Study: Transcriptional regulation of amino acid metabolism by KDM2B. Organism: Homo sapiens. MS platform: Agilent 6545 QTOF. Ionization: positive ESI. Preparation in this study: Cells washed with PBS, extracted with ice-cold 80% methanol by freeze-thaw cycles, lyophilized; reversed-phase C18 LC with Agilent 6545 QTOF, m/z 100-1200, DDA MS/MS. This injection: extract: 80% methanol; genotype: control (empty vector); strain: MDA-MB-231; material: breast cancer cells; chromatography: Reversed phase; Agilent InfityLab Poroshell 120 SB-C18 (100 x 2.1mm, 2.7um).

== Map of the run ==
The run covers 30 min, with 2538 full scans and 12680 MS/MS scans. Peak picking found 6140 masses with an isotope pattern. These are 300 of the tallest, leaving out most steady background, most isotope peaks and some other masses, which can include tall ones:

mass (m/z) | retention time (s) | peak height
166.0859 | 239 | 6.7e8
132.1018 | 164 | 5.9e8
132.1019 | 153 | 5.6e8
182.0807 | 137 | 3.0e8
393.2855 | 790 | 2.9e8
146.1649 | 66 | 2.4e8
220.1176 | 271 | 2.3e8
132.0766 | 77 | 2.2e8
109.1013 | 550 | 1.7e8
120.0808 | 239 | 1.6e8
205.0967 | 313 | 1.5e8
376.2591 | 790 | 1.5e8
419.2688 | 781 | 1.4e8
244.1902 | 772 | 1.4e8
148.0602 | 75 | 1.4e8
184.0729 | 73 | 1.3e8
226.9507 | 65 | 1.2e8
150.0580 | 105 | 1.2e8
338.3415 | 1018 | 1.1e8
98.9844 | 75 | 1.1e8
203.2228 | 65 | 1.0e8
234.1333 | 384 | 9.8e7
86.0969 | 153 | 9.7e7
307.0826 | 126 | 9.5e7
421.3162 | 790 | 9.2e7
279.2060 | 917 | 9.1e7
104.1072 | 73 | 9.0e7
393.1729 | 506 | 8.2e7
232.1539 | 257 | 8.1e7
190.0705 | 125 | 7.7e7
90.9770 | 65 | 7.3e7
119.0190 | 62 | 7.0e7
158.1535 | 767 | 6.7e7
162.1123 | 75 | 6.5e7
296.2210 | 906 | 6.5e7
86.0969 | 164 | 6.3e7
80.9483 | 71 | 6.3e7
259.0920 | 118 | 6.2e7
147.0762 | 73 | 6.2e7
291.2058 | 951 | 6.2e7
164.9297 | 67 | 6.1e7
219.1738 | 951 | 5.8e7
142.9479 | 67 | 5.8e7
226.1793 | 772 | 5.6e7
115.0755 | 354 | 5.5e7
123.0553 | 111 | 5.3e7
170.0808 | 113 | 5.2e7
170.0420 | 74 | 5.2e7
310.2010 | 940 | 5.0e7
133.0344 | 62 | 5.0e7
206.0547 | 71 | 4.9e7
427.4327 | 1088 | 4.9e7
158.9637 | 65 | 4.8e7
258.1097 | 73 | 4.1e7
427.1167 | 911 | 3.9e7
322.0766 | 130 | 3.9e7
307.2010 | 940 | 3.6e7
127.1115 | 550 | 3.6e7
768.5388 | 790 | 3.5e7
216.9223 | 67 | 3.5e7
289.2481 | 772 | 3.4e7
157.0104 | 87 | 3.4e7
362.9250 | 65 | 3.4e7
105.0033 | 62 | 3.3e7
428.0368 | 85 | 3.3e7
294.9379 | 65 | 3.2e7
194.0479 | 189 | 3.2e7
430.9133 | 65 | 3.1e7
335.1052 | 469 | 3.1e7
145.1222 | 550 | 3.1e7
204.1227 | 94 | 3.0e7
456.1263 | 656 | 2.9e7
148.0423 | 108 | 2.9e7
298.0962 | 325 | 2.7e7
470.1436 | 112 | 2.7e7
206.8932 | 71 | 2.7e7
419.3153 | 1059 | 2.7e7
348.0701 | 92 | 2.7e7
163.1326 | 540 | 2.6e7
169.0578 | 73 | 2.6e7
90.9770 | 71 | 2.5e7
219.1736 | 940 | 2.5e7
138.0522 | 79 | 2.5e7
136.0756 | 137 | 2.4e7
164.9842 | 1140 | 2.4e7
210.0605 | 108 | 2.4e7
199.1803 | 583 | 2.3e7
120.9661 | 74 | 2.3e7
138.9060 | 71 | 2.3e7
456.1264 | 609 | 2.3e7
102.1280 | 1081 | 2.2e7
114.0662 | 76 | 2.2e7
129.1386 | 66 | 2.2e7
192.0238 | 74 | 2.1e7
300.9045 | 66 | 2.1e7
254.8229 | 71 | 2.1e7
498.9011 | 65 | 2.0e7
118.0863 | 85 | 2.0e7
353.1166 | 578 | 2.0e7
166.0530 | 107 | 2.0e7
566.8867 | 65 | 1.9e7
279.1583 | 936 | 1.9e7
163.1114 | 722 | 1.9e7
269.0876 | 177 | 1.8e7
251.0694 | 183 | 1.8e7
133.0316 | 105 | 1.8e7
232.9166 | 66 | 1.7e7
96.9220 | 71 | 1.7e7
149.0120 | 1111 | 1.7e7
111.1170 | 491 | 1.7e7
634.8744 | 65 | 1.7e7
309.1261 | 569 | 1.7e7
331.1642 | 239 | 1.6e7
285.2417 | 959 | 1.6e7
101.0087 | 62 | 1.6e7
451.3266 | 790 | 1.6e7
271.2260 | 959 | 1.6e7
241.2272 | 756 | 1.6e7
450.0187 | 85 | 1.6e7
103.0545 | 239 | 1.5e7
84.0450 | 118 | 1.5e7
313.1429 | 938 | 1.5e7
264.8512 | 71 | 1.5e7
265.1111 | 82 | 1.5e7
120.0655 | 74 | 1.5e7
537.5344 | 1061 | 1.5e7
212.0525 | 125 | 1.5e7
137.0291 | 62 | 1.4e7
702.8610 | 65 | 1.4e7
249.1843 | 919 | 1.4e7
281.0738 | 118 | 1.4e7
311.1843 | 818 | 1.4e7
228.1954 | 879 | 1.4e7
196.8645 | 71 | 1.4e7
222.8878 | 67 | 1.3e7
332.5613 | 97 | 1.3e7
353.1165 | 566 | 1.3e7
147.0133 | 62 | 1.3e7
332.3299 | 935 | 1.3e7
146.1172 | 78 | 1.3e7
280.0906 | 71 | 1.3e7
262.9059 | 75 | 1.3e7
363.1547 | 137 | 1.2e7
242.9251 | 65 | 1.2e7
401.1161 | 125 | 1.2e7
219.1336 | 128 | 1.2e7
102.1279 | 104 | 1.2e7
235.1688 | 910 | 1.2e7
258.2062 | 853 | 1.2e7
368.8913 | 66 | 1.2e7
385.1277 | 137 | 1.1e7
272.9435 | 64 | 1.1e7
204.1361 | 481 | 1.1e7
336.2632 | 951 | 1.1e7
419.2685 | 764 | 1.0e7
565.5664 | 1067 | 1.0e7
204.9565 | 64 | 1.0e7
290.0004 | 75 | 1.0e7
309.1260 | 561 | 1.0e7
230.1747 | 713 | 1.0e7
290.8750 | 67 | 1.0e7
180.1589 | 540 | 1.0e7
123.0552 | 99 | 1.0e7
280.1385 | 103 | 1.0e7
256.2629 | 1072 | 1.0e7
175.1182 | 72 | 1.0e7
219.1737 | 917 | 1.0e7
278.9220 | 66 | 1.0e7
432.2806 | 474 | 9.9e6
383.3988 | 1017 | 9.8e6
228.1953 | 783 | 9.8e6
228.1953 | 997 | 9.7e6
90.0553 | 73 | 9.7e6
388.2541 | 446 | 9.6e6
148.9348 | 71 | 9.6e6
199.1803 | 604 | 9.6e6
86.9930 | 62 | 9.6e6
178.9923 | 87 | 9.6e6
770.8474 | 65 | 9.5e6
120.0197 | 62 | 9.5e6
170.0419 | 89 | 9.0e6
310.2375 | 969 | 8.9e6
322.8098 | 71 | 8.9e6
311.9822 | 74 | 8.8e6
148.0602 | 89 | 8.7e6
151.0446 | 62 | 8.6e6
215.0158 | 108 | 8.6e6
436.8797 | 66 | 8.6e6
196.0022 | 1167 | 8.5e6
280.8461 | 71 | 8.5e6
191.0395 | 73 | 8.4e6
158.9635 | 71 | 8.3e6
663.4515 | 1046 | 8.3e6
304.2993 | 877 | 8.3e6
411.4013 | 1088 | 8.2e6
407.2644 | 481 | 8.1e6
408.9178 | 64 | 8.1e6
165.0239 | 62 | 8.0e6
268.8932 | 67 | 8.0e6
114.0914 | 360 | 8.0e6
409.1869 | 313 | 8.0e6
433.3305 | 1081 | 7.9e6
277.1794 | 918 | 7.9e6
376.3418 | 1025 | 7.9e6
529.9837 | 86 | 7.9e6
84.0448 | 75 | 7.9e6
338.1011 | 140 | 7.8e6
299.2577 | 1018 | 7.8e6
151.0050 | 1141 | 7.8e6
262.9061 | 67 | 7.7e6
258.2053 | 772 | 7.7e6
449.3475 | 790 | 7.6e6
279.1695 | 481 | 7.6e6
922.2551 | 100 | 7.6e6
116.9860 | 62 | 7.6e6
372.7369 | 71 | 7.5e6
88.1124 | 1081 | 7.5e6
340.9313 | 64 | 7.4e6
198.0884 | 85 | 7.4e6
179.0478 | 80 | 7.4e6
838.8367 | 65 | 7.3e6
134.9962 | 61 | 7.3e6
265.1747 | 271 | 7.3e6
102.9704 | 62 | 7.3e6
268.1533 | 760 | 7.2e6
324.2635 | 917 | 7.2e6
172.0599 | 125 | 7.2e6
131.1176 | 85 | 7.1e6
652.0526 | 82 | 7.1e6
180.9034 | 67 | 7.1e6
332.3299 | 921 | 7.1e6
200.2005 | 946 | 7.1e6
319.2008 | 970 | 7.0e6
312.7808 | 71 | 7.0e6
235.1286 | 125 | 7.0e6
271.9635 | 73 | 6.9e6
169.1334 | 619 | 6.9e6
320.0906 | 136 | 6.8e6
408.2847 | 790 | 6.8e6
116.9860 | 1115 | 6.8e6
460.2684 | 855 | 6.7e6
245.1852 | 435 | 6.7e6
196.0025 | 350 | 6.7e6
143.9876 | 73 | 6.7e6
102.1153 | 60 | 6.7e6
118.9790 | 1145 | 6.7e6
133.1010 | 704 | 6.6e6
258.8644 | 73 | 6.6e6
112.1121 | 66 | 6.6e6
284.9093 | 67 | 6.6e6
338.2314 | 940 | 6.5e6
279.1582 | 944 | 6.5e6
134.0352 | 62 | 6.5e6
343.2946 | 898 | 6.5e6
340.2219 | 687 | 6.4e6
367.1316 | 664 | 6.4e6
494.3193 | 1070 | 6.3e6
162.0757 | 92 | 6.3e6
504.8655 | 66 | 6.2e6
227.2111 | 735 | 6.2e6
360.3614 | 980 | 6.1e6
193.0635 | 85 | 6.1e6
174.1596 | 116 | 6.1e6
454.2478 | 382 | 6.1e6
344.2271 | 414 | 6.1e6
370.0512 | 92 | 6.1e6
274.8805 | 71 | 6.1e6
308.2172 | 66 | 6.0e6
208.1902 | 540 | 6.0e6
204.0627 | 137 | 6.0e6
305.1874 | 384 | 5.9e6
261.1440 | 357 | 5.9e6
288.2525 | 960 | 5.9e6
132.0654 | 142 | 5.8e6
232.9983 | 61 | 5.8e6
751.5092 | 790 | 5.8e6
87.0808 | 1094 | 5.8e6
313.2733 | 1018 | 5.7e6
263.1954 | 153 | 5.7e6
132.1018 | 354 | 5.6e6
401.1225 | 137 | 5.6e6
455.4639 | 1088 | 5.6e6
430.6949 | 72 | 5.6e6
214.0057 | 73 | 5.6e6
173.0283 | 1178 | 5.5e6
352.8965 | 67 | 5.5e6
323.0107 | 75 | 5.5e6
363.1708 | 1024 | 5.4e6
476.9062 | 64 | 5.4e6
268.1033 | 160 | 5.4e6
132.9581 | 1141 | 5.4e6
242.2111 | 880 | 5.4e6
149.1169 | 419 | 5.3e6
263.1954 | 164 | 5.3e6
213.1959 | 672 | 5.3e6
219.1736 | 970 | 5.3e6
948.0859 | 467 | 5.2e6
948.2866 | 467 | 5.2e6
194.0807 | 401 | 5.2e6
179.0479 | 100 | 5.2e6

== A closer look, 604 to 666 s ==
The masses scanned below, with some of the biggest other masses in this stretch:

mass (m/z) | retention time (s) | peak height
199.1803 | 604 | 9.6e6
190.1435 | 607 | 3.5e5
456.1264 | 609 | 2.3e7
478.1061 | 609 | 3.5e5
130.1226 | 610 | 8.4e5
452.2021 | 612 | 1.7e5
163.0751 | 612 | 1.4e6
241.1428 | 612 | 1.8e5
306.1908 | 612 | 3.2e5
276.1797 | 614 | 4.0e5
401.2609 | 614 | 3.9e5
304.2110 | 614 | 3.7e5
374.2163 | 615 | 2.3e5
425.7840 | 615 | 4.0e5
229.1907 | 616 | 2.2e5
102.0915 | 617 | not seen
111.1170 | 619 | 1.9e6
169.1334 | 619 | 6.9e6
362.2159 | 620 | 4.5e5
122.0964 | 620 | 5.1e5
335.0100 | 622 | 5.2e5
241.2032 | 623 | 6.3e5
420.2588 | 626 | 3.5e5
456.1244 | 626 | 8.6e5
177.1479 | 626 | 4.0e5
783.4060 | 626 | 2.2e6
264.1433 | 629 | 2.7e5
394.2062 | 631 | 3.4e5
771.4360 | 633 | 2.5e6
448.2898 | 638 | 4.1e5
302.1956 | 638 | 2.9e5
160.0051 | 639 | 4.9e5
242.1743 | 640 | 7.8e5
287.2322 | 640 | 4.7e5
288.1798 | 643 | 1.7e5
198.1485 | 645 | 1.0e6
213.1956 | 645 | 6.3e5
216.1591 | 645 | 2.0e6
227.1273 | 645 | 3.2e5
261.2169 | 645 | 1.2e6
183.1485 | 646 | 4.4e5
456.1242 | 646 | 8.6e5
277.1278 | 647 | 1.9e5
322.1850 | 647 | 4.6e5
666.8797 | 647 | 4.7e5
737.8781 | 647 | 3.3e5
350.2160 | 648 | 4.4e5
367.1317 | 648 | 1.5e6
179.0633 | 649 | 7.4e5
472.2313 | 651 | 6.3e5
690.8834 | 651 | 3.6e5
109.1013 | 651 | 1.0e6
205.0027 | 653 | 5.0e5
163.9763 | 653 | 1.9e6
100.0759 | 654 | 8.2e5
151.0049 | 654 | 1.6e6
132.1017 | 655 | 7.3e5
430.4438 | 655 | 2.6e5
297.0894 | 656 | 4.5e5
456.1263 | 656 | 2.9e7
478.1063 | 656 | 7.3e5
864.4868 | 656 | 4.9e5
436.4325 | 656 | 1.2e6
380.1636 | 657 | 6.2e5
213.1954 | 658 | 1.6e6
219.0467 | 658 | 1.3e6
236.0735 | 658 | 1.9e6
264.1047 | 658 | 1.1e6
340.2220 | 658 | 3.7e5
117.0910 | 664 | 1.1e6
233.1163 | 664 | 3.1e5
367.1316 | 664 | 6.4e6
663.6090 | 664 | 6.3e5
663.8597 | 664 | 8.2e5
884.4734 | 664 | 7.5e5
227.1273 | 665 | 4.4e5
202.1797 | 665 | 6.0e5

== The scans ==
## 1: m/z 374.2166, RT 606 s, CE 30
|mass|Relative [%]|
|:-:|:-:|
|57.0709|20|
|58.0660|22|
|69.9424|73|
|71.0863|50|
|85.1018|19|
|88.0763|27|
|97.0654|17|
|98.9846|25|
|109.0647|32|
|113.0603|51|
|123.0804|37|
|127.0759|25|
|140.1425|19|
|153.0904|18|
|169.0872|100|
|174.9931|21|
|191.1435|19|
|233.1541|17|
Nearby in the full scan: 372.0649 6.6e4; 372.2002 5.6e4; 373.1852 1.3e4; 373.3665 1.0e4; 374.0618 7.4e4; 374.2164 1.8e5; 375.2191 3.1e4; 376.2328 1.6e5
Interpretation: Ion formula C18H32NO7+; adduct and structure open.
Fragment ions:
  57.0709 C4H9+
  71.0863 C5H11+
  85.1018 C6H13+
  97.0654 C6H9O+
  109.0647 C7H9O+
  113.0603 C6H9O2+
  123.0804 C8H11O+
  127.0759 C7H11O2+
  169.0872 C9H13O3+
  191.1435 C13H19O+
  233.1541 C15H21O2+

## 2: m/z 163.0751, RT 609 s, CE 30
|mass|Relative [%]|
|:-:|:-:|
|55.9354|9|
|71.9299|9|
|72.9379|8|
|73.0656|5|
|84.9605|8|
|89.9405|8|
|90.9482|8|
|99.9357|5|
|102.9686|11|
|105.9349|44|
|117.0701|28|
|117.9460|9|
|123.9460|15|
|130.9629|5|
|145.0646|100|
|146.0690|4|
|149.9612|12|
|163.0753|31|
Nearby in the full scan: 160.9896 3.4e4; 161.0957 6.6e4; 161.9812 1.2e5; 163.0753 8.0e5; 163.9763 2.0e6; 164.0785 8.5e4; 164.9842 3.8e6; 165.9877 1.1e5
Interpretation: C10H11O2+; most likely C10H10O2 as [M+H]+. No structure assigned.
Fragment ions:
  117.0701 C9H9+ (CH2O2 lost)
  145.0646 C10H9O+ (H2O lost)
  163.0753 precursor

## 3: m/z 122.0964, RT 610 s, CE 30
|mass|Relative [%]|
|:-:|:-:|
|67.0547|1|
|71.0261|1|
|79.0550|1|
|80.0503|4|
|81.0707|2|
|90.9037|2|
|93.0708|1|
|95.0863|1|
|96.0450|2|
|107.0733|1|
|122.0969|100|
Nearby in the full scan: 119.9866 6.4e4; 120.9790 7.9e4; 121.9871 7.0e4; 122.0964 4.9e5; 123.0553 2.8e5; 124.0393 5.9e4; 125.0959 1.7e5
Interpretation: Ion formula C8H12N+; adduct and structure open.
Fragment ions:
  67.0547 C5H7+ (C3H5N lost)
  79.0550 C6H7+ (C2H5N lost)
  80.0503 C5H6N+ (C3H6 lost)
  81.0707 C6H9+ (C2H3N lost)
  93.0708 C7H9+ (CH3N lost)
  95.0863 C7H11+ (HCN lost)
  107.0733 C7H9N+•
  122.0969 precursor

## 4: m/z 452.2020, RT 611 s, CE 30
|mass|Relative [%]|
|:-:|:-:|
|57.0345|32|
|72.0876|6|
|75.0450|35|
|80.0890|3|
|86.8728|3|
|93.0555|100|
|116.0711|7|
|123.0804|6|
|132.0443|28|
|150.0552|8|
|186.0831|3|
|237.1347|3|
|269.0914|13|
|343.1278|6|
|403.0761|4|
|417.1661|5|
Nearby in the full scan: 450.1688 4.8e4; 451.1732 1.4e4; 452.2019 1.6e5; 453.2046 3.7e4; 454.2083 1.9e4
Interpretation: C21H30N3O8+; most likely C21H26N2O8 as [M+NH4]+. No structure assigned. Likely class: Benzene and substituted derivatives.
Fragment ions:
  57.0345 C3H5O+
  75.0450 C3H7O2+
  93.0555 C3H9O3+
  116.0711 C5H10NO2+
  123.0804 C8H11O+
  132.0443 C8H6NO+
  150.0552 C8H8NO2+
  417.1661 C21H25N2O7+ (H2O + NH3 lost)
Chance of each structure for C21H26N2O8 [M+NH4]+:
  O=C(Nc1ccc(Cc2ccc(NC(=O)OCC(O)CO)cc2)cc1)OCC(O)CO (in silico), p=21%
  O=C(Nc1ccc(Cc2ccc(NC(=O)OC(CO)CO)cc2)cc1)OC(CO)CO, p=6%
  none of these, p=73%

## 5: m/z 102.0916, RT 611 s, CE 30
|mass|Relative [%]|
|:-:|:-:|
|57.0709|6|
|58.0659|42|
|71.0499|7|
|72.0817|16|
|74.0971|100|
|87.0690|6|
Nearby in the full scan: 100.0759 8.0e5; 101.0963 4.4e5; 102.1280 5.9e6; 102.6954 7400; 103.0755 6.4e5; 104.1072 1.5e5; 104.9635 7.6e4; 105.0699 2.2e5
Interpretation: Ion formula C5H12NO+; adduct and structure open.
Fragment ions:
  57.0709 C4H9+ (CH3NO lost)
  58.0659 C3H8N+ (C2H4O lost)
  71.0499 C4H7O+ (CH5N lost)
  72.0817 C4H10N+ (CH2O lost)
  74.0971 C4H12N+ (CO lost)

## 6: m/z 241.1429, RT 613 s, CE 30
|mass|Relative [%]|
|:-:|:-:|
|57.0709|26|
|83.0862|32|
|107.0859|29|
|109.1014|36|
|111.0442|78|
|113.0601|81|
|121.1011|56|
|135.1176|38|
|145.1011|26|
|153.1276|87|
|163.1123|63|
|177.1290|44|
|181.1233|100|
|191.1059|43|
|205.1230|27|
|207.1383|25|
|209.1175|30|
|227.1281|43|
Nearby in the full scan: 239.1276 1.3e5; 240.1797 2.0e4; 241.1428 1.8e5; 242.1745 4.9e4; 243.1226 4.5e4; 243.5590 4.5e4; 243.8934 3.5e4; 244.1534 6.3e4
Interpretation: C13H21O4+; most likely C13H20O4 as [M+H]+. No structure assigned.
Fragment ions:
  57.0709 C4H9+
  83.0862 C6H11+
  107.0859 C8H11+
  109.1014 C8H13+
  111.0442 C6H7O2+
  113.0601 C6H9O2+
  121.1011 C9H13+
  135.1176 C10H15+
  145.1011 C11H13+
  153.1276 C10H17O+ (C3H4O3 lost)
  163.1123 C11H15O+ (C2H6O3 lost)
  177.1290 C12H17O+ (CH2O2 + H2O lost)
  181.1233 C11H17O2+ (C2H4O2 lost)
  205.1230 C13H17O2+ (2 H2O lost)
  209.1175 C12H17O3+ (CH4O lost)
  227.1281 C12H19O4+ (CH2 lost)

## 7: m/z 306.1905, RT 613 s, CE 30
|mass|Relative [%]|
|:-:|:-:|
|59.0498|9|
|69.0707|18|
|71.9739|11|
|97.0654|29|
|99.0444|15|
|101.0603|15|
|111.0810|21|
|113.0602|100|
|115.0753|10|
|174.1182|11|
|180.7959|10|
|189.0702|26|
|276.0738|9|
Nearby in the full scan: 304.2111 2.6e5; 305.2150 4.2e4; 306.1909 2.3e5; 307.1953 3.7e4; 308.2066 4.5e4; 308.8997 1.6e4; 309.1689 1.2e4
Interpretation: C14H28NO6+; most likely C14H24O6 as [M+NH4]+. No structure assigned.
Fragment ions:
  59.0498 C3H7O+
  69.0707 C5H9+
  97.0654 C6H9O+
  99.0444 C5H7O2+
  101.0603 C5H9O2+
  111.0810 C7H11O+
  113.0602 C6H9O2+
  115.0753 C6H11O2+

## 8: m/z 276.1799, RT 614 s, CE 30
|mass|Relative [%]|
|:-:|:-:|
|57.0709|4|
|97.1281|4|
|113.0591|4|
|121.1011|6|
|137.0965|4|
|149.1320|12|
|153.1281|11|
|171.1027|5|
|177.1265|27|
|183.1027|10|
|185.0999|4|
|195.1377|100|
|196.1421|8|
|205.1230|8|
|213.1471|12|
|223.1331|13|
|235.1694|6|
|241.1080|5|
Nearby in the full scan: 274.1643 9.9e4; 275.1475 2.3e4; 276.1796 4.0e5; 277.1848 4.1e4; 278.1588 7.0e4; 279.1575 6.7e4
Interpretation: C13H26NO5+; most likely C13H22O5 as [M+NH4]+. No structure assigned.
Fragment ions:
  121.1011 C9H13+
  149.1320 C11H17+
  153.1281 C10H17O+
  171.1027 C9H15O3+
  183.1027 C10H15O3+
  195.1377 C12H19O2+
  205.1230 C13H17O2+
  223.1331 C13H19O3+ (2 H2O + NH3 lost)

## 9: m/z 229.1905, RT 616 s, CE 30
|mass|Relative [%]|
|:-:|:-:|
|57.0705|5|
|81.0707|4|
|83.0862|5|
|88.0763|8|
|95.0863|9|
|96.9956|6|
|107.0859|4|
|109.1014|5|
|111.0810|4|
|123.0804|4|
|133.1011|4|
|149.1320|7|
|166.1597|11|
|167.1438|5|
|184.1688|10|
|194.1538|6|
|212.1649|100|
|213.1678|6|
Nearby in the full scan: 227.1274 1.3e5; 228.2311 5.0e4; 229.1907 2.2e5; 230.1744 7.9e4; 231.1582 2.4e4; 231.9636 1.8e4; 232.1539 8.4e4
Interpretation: C12H25N2O2+; most likely C12H21NO2 as [M+NH4]+. No structure assigned.
Fragment ions:
  57.0705 C4H9+
  81.0707 C6H9+
  83.0862 C6H11+
  88.0763 C4H10NO+
  95.0863 C7H11+
  107.0859 C8H11+
  109.1014 C8H13+
  111.0810 C7H11O+
  133.1011 C10H13+
  149.1320 C11H17+
  166.1597 C11H20N+ (CH5NO2 lost)
  167.1438 C11H19O+ (CH6N2O lost)
  194.1538 C12H20NO+ (H2O + NH3 lost)
  212.1649 C12H22NO2+ (NH3 lost)

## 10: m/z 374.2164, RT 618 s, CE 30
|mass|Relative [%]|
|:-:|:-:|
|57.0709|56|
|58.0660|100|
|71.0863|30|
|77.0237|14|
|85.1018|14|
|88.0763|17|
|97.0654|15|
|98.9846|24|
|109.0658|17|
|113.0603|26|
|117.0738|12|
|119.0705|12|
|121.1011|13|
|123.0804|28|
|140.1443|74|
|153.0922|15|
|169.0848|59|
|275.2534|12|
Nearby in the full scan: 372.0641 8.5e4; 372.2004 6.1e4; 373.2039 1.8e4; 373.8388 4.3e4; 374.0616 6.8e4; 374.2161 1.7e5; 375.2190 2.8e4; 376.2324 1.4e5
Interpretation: Ion formula C18H32NO7+; adduct and structure open.
Fragment ions:
  57.0709 C4H9+
  71.0863 C5H11+
  77.0237 C2H5O3+
  85.1018 C6H13+
  97.0654 C6H9O+
  109.0658 C7H9O+
  113.0603 C6H9O2+
  119.0705 C5H11O3+
  121.1011 C9H13+
  123.0804 C8H11O+
  153.0922 C9H13O2+

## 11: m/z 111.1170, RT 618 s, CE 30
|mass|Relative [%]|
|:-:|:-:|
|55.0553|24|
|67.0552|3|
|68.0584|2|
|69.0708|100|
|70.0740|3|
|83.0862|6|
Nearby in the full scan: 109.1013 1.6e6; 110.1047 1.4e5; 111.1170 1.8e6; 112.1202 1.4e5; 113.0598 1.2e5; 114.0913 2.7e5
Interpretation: Ion formula C8H15+; adduct and structure open.
Fragment ions:
  55.0553 C4H7+ (C4H8 lost)
  69.0708 C5H9+ (C3H6 lost)
  83.0862 C6H11+ (C2H4 lost)

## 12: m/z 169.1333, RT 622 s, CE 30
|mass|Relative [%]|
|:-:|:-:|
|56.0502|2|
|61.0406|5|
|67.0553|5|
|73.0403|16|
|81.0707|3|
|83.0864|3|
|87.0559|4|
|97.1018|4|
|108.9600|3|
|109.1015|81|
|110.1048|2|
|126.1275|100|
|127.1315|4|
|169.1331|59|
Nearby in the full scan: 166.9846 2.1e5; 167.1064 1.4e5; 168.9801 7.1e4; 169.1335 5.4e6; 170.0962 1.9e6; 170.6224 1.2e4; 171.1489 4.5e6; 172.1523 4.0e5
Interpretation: C9H17N2O+; most likely C9H16N2O as [M+H]+. No structure assigned.
Fragment ions:
  67.0553 C5H7+
  73.0403 C2H5N2O+ (C7H12 lost)
  87.0559 C3H7N2O+ (C6H10 lost)
  97.1018 C7H13+ (C2H4N2O lost)
  109.1015 C8H13+ (CH4N2O lost)
  126.1275 C8H16N+ (HNCO lost)
  169.1331 precursor

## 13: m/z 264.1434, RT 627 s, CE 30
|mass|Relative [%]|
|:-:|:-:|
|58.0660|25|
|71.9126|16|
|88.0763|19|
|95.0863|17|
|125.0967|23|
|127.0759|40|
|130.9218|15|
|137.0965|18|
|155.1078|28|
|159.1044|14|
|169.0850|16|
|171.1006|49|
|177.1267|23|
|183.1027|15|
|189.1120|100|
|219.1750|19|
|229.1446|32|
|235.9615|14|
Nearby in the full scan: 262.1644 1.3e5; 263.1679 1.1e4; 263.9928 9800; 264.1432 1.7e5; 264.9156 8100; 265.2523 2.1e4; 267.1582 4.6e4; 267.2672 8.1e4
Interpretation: Ion formula C11H22NO6+; adduct and structure open.
Fragment ions:
  95.0863 C7H11+
  125.0967 C8H13O+
  127.0759 C7H11O2+
  137.0965 C9H13O+
  155.1078 C9H15O2+
  183.1027 C10H15O3+
  189.1120 C9H17O4+ (C2H5NO2 lost)

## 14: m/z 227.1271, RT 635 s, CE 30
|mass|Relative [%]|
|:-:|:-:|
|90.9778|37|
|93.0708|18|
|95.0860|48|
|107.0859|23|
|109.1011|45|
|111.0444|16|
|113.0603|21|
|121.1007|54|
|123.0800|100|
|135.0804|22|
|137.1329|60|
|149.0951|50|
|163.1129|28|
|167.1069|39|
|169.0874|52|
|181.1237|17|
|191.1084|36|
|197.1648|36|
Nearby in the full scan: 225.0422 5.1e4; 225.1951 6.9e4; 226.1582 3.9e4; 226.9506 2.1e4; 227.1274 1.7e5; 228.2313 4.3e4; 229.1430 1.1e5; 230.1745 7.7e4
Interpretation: C12H19O4+; most likely C12H18O4 as [M+H]+. No structure assigned.
Fragment ions:
  93.0708 C7H9+
  95.0860 C7H11+
  107.0859 C8H11+
  109.1011 C8H13+
  111.0444 C6H7O2+
  113.0603 C6H9O2+
  121.1007 C9H13+
  123.0800 C8H11O+
  135.0804 C9H11O+ (C3H8O3 lost)
  137.1329 C10H17+ (C2H2O4 lost)
  163.1129 C11H15O+ (CH2O2 + H2O lost)
  167.1069 C10H15O2+ (C2H4O2 lost)
  169.0874 C9H13O3+ (C3H6O lost)
  181.1237 C11H17O2+ (CH2O2 lost)

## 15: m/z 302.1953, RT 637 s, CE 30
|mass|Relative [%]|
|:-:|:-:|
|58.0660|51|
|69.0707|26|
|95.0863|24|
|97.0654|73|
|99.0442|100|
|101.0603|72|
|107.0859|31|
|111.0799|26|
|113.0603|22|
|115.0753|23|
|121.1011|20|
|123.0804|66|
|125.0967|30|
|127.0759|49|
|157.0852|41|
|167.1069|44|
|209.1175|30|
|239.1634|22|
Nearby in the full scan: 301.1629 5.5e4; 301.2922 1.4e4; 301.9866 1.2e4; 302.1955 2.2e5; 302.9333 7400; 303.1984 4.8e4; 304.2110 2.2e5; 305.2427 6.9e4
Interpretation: Ion formula C15H28NO5+; adduct and structure open.
Fragment ions:
  69.0707 C5H9+
  95.0863 C7H11+
  97.0654 C6H9O+
  99.0442 C5H7O2+
  101.0603 C5H9O2+
  107.0859 C8H11+
  111.0799 C7H11O+
  113.0603 C6H9O2+
  115.0753 C6H11O2+
  121.1011 C9H13+
  123.0804 C8H11O+
  125.0967 C8H13O+
  127.0759 C7H11O2+
  167.1069 C10H15O2+
  209.1175 C12H17O3+

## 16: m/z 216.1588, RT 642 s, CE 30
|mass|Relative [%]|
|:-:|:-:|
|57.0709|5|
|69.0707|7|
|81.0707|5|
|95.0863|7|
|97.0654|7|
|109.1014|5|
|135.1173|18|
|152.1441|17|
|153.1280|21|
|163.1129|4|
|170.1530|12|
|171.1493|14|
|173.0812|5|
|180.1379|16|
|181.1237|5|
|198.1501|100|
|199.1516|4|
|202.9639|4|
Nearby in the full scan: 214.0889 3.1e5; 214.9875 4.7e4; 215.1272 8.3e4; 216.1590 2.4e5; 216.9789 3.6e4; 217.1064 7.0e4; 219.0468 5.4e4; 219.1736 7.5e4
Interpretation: C11H22NO3+; most likely C11H21NO3 as [M+H]+. No structure assigned.
Fragment ions:
  57.0709 C4H9+
  69.0707 C5H9+
  81.0707 C6H9+
  95.0863 C7H11+
  97.0654 C6H9O+
  109.1014 C8H13+
  135.1173 C10H15+
  152.1441 C10H18N+ (CH2O2 + H2O lost)
  153.1280 C10H17O+ (CH5NO2 lost)
  163.1129 C11H15O+ (2 H2O + NH3 lost)
  181.1237 C11H17O2+ (H2O + NH3 lost)
  198.1501 C11H20NO2+ (H2O lost)
Chance of each structure for C11H21NO3 [M+H]+:
  11-amino-11-oxoundecanoic acid, NC(=O)CCCCCCCCCC(=O)O (in silico), p=19%
  11-amino-2-oxoundecanoic acid, NCCCCCCCCCC(=O)C(=O)O, p=3%
  none of these, p=78%

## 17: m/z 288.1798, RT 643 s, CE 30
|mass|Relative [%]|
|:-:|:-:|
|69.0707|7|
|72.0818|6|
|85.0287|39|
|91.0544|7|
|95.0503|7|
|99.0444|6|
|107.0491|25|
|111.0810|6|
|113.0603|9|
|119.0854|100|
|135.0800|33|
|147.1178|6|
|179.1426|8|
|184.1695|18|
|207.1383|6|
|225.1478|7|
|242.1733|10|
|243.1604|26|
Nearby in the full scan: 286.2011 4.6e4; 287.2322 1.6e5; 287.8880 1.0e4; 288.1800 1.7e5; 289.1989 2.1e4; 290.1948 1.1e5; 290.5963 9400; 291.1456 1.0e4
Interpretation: Ion formula C14H26NO5+; adduct and structure open.
Fragment ions:
  69.0707 C5H9+
  72.0818 C4H10N+
  85.0287 C4H5O2+
  91.0544 C7H7+
  95.0503 C6H7O+
  99.0444 C5H7O2+
  107.0491 C7H7O+
  111.0810 C7H11O+
  113.0603 C6H9O2+
  119.0854 C9H11+
  135.0800 C9H11O+
  147.1178 C11H15+
  184.1695 C11H22NO+
  207.1383 C13H19O2+
  243.1604 C13H23O4+ (CH3NO lost)

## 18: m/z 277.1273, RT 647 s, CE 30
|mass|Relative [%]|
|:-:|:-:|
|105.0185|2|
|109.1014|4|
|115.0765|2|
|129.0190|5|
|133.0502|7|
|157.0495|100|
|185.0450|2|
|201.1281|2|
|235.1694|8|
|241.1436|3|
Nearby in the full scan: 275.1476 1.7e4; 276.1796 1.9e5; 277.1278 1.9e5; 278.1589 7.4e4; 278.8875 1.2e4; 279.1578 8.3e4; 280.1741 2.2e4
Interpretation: Best structure, with high confidence: Triethyl citrate, CCOC(=O)CC(O)(CC(=O)OCC)C(=O)OCC (C12H20O7, [M+H]+). Likely class: Carboxylic acids and derivatives.
Fragment ions:
  129.0190 C5H5O4+
  133.0502 C5H9O4+
  157.0495 C7H9O4+
Chance of each structure for C12H20O7 [M+H]+:
  Triethyl citrate, CCOC(=O)CC(O)(CC(=O)OCC)C(=O)OCC, p=91%
  none of these, p=9%

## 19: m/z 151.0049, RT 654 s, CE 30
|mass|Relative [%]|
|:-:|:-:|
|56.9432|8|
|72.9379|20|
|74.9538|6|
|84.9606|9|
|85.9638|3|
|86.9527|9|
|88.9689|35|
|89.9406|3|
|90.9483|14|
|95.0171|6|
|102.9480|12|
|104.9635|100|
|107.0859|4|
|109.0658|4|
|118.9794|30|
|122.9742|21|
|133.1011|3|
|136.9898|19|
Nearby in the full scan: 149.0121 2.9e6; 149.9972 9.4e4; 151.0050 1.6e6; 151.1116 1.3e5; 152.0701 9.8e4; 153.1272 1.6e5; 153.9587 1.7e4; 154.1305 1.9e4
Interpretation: Likely inorganic or metal-containing ion.

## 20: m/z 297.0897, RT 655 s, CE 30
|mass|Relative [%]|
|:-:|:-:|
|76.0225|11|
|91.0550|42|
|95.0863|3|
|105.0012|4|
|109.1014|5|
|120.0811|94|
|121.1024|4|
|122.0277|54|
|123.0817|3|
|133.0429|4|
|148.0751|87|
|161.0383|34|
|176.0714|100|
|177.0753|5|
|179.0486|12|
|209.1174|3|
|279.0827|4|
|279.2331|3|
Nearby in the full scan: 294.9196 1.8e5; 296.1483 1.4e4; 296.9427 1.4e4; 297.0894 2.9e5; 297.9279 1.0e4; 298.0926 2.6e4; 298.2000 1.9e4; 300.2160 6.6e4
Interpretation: C13H17N2O4S+; most likely C13H16N2O4S as [M+H]+. No structure assigned. Likely class: Carboxylic acids and derivatives.
Fragment ions:
  76.0225 C2H6NS+
  91.0550 C7H7+
  109.1014 C8H13+
  120.0811 C8H10N+
  122.0277 C3H8NO2S+
  176.0714 C10H10NO2+
  179.0486 C5H11N2O3S+
Chance of each structure for C13H16N2O4S [M+H]+:
  O=C(Cc1ccccc1)NCC(=O)NC(CS)C(=O)O (in silico), p=22%
  none of these, p=78%

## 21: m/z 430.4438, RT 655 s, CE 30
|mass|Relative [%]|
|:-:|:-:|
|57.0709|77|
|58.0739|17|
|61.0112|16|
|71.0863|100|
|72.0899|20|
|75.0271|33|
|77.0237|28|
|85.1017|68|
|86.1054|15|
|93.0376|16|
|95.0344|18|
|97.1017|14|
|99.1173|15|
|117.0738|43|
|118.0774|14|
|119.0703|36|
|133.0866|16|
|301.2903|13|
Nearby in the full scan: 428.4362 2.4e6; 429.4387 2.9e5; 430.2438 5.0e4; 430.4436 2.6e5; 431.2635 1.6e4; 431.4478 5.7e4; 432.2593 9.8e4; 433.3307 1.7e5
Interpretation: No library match. No formula scored well. Small ions: 133.0866 C6H13O3+, 119.0703 C5H11O3+, 99.1173 C7H15+, 97.1017 C7H13+, 85.1017 C6H13+, 77.0237 C2H5O3+. Often a marker: 133.0866 (polyethylene glycol unit); isomers are possible.

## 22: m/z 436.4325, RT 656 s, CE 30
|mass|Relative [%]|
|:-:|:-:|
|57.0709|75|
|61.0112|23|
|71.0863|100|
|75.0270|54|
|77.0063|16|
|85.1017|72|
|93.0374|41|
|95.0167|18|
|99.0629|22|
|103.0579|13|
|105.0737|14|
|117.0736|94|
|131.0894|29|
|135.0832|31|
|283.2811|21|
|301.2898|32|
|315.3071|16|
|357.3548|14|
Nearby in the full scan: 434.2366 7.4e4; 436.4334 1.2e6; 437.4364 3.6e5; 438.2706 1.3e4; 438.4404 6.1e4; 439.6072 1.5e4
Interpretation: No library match. No formula scored well. Small ions: 85.1017 C6H13+, 71.0863 C5H11+.

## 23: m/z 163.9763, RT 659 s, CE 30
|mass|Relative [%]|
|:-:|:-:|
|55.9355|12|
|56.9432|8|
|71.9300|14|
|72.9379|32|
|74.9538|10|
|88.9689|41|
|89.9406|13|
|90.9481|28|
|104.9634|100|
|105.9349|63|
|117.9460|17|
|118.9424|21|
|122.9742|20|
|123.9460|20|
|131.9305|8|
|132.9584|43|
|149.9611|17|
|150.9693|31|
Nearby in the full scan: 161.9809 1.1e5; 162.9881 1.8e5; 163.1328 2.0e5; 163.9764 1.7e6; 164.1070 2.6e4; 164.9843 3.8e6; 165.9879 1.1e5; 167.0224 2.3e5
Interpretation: Likely inorganic or metal-containing ion.

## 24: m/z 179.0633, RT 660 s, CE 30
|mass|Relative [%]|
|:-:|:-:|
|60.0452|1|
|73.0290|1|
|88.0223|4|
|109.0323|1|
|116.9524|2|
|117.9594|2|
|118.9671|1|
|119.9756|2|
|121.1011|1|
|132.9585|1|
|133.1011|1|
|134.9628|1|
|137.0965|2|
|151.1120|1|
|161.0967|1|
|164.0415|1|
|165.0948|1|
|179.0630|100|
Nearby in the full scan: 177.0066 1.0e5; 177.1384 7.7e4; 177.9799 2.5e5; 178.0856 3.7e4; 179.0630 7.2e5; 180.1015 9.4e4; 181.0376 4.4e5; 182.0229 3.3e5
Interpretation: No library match. No formula scored well.

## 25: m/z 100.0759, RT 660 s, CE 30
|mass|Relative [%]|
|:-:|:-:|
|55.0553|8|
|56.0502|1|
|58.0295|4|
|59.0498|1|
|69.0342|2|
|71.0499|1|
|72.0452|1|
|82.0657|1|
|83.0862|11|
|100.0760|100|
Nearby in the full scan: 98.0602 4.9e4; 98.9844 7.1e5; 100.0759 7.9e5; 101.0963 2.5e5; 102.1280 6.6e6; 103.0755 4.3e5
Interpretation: Ion formula probably C5H10NO+.
Fragment ions:
  55.0553 C4H7+ (CH3NO lost)
  56.0502 C3H6N+ (C2H4O lost)
  58.0295 C2H4NO+ (C3H6 lost)
  59.0498 C3H7O+ (C2H3N lost)
  69.0342 C4H5O+ (CH5N lost)
  71.0499 C4H7O+ (CH3N lost)
  72.0452 C3H6NO+ (C2H4 lost)
  82.0657 C5H8N+ (H2O lost)
  100.0760 precursor

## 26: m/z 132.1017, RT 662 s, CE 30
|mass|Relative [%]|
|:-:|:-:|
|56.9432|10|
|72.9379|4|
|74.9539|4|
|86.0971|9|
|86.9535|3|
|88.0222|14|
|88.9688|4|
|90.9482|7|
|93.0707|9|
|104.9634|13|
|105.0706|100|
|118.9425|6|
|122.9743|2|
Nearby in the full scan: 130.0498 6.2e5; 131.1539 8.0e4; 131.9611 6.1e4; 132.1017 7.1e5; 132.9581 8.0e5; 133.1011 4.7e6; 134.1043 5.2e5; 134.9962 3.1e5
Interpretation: Ion formula C6H14NO2+; adduct and structure open. Some main peaks are unassigned, so the spectrum may be mixed.

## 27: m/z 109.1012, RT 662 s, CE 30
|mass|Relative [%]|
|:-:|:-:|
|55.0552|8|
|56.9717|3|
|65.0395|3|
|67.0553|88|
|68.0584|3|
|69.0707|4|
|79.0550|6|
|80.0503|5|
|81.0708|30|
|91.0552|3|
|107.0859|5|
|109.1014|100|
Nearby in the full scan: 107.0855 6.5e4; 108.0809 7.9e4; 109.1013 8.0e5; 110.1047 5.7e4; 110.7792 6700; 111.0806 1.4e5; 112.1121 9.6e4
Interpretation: Ion formula C8H13+; adduct and structure open. A better scan would help confirm this.
Fragment ions:
  55.0552 C4H7+ (C4H6 lost)
  67.0553 C5H7+ (C3H6 lost)
  69.0707 C5H9+ (C3H4 lost)
  79.0550 C6H7+ (C2H6 lost)
  81.0708 C6H9+ (C2H4 lost)
  109.1014 precursor

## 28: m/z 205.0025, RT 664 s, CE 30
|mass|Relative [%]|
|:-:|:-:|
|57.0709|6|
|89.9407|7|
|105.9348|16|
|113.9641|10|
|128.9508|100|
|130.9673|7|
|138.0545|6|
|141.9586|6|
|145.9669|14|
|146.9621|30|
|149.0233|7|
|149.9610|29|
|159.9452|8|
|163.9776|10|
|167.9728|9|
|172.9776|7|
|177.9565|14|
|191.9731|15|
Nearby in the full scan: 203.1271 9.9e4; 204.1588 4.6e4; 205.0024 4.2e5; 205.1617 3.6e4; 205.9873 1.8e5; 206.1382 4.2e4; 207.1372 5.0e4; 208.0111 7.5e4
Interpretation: Likely inorganic or metal-containing ion.

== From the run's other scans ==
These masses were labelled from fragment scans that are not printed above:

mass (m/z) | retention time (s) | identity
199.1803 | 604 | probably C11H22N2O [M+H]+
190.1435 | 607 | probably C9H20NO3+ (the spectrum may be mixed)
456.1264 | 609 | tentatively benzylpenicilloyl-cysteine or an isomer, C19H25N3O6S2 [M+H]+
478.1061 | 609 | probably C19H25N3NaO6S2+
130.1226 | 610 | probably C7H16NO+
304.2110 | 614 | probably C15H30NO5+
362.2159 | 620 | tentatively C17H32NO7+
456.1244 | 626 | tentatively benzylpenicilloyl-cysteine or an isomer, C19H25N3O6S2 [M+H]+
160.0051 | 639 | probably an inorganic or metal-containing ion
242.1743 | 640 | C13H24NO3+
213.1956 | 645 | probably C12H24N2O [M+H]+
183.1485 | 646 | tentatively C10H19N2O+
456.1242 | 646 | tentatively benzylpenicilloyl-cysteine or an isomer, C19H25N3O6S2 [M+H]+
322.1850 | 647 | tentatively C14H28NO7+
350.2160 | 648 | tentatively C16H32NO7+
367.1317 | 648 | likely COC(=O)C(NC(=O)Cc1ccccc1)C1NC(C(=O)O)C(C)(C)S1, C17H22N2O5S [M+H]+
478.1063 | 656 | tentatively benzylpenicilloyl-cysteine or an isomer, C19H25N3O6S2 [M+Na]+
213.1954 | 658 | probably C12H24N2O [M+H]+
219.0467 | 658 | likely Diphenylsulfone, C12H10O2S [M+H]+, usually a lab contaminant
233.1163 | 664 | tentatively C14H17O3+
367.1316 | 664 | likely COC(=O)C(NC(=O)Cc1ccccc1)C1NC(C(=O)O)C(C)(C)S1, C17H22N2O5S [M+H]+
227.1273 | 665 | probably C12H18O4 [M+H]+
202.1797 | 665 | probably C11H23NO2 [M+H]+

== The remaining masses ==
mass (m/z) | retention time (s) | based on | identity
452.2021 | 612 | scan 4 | probably C21H26N2O8 [M+NH4]+
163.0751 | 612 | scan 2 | probably C10H10O2 [M+H]+
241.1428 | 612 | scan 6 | probably C13H20O4 [M+H]+
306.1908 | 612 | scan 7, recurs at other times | probably C14H24O6 [M+NH4]+ (perhaps background, or a peak's tail)
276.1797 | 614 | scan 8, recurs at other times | probably C13H22O5 [M+NH4]+ (perhaps background, or a peak's tail)
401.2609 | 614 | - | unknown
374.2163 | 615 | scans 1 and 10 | C18H32NO7+
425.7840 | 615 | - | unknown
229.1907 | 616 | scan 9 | probably C12H21NO2 [M+NH4]+
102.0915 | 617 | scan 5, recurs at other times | C5H12NO+ (not in the survey scan, so doubtful) (perhaps background, or a peak's tail)
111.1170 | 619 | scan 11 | C8H15+
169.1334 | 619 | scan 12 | probably C9H16N2O [M+H]+
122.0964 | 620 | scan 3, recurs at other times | C8H12N+ (perhaps background, or a peak's tail)
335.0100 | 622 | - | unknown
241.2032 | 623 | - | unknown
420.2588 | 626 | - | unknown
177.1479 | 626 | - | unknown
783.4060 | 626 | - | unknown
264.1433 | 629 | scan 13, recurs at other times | C11H22NO6+ (perhaps background, or a peak's tail)
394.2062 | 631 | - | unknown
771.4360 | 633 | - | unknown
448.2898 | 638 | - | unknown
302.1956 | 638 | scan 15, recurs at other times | C15H28NO5+ (perhaps background, or a peak's tail)
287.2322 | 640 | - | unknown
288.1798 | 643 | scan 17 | C14H26NO5+
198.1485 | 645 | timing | probably [M+H-H2O]+ of the molecule that gives 216.1591 (C11H21NO3)
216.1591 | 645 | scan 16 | probably C11H21NO3 [M+H]+
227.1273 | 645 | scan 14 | probably C12H18O4 [M+H]+
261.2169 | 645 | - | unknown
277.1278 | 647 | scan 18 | Triethyl citrate, C12H20O7 [M+H]+, usually a lab contaminant
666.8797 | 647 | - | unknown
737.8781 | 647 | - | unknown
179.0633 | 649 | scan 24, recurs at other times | unknown (perhaps background, or a peak's tail)
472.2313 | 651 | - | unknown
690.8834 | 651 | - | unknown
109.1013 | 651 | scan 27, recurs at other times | probably C8H13+ (perhaps background, or a peak's tail)
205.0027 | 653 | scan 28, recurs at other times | probably an inorganic or metal-containing ion (perhaps background, or a peak's tail)
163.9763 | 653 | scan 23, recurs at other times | probably an inorganic or metal-containing ion (perhaps background, or a peak's tail)
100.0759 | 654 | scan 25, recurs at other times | tentatively C5H10NO+ (perhaps background, or a peak's tail)
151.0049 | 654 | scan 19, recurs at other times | probably an inorganic or metal-containing ion (perhaps background, or a peak's tail)
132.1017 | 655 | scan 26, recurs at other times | probably C6H14NO2+ (the spectrum may be mixed) (perhaps background, or a peak's tail)
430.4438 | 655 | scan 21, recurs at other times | unknown (perhaps background, or a peak's tail)
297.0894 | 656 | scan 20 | probably C13H16N2O4S [M+H]+
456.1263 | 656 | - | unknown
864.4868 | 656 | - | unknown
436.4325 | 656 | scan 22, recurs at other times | unknown (perhaps background, or a peak's tail)
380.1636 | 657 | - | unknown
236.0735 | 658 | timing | probably [M+NH4]+ of the molecule that gives 219.0467 (likely Diphenylsulfone), usually a lab contaminant
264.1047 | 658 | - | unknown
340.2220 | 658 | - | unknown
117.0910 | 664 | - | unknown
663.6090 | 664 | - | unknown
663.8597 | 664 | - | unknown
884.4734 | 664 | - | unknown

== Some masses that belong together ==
- At 645 s, 2 masses probably come from one molecule, C11H21NO3: 216.1591 [M+H]+ and 198.1485 [M+H-H2O]+.
- At 658 s, 2 masses probably come from one molecule, likely Diphenylsulfone (C12H10O2S), usually a lab contaminant: 219.0467 [M+H]+ and 236.0735 [M+NH4]+.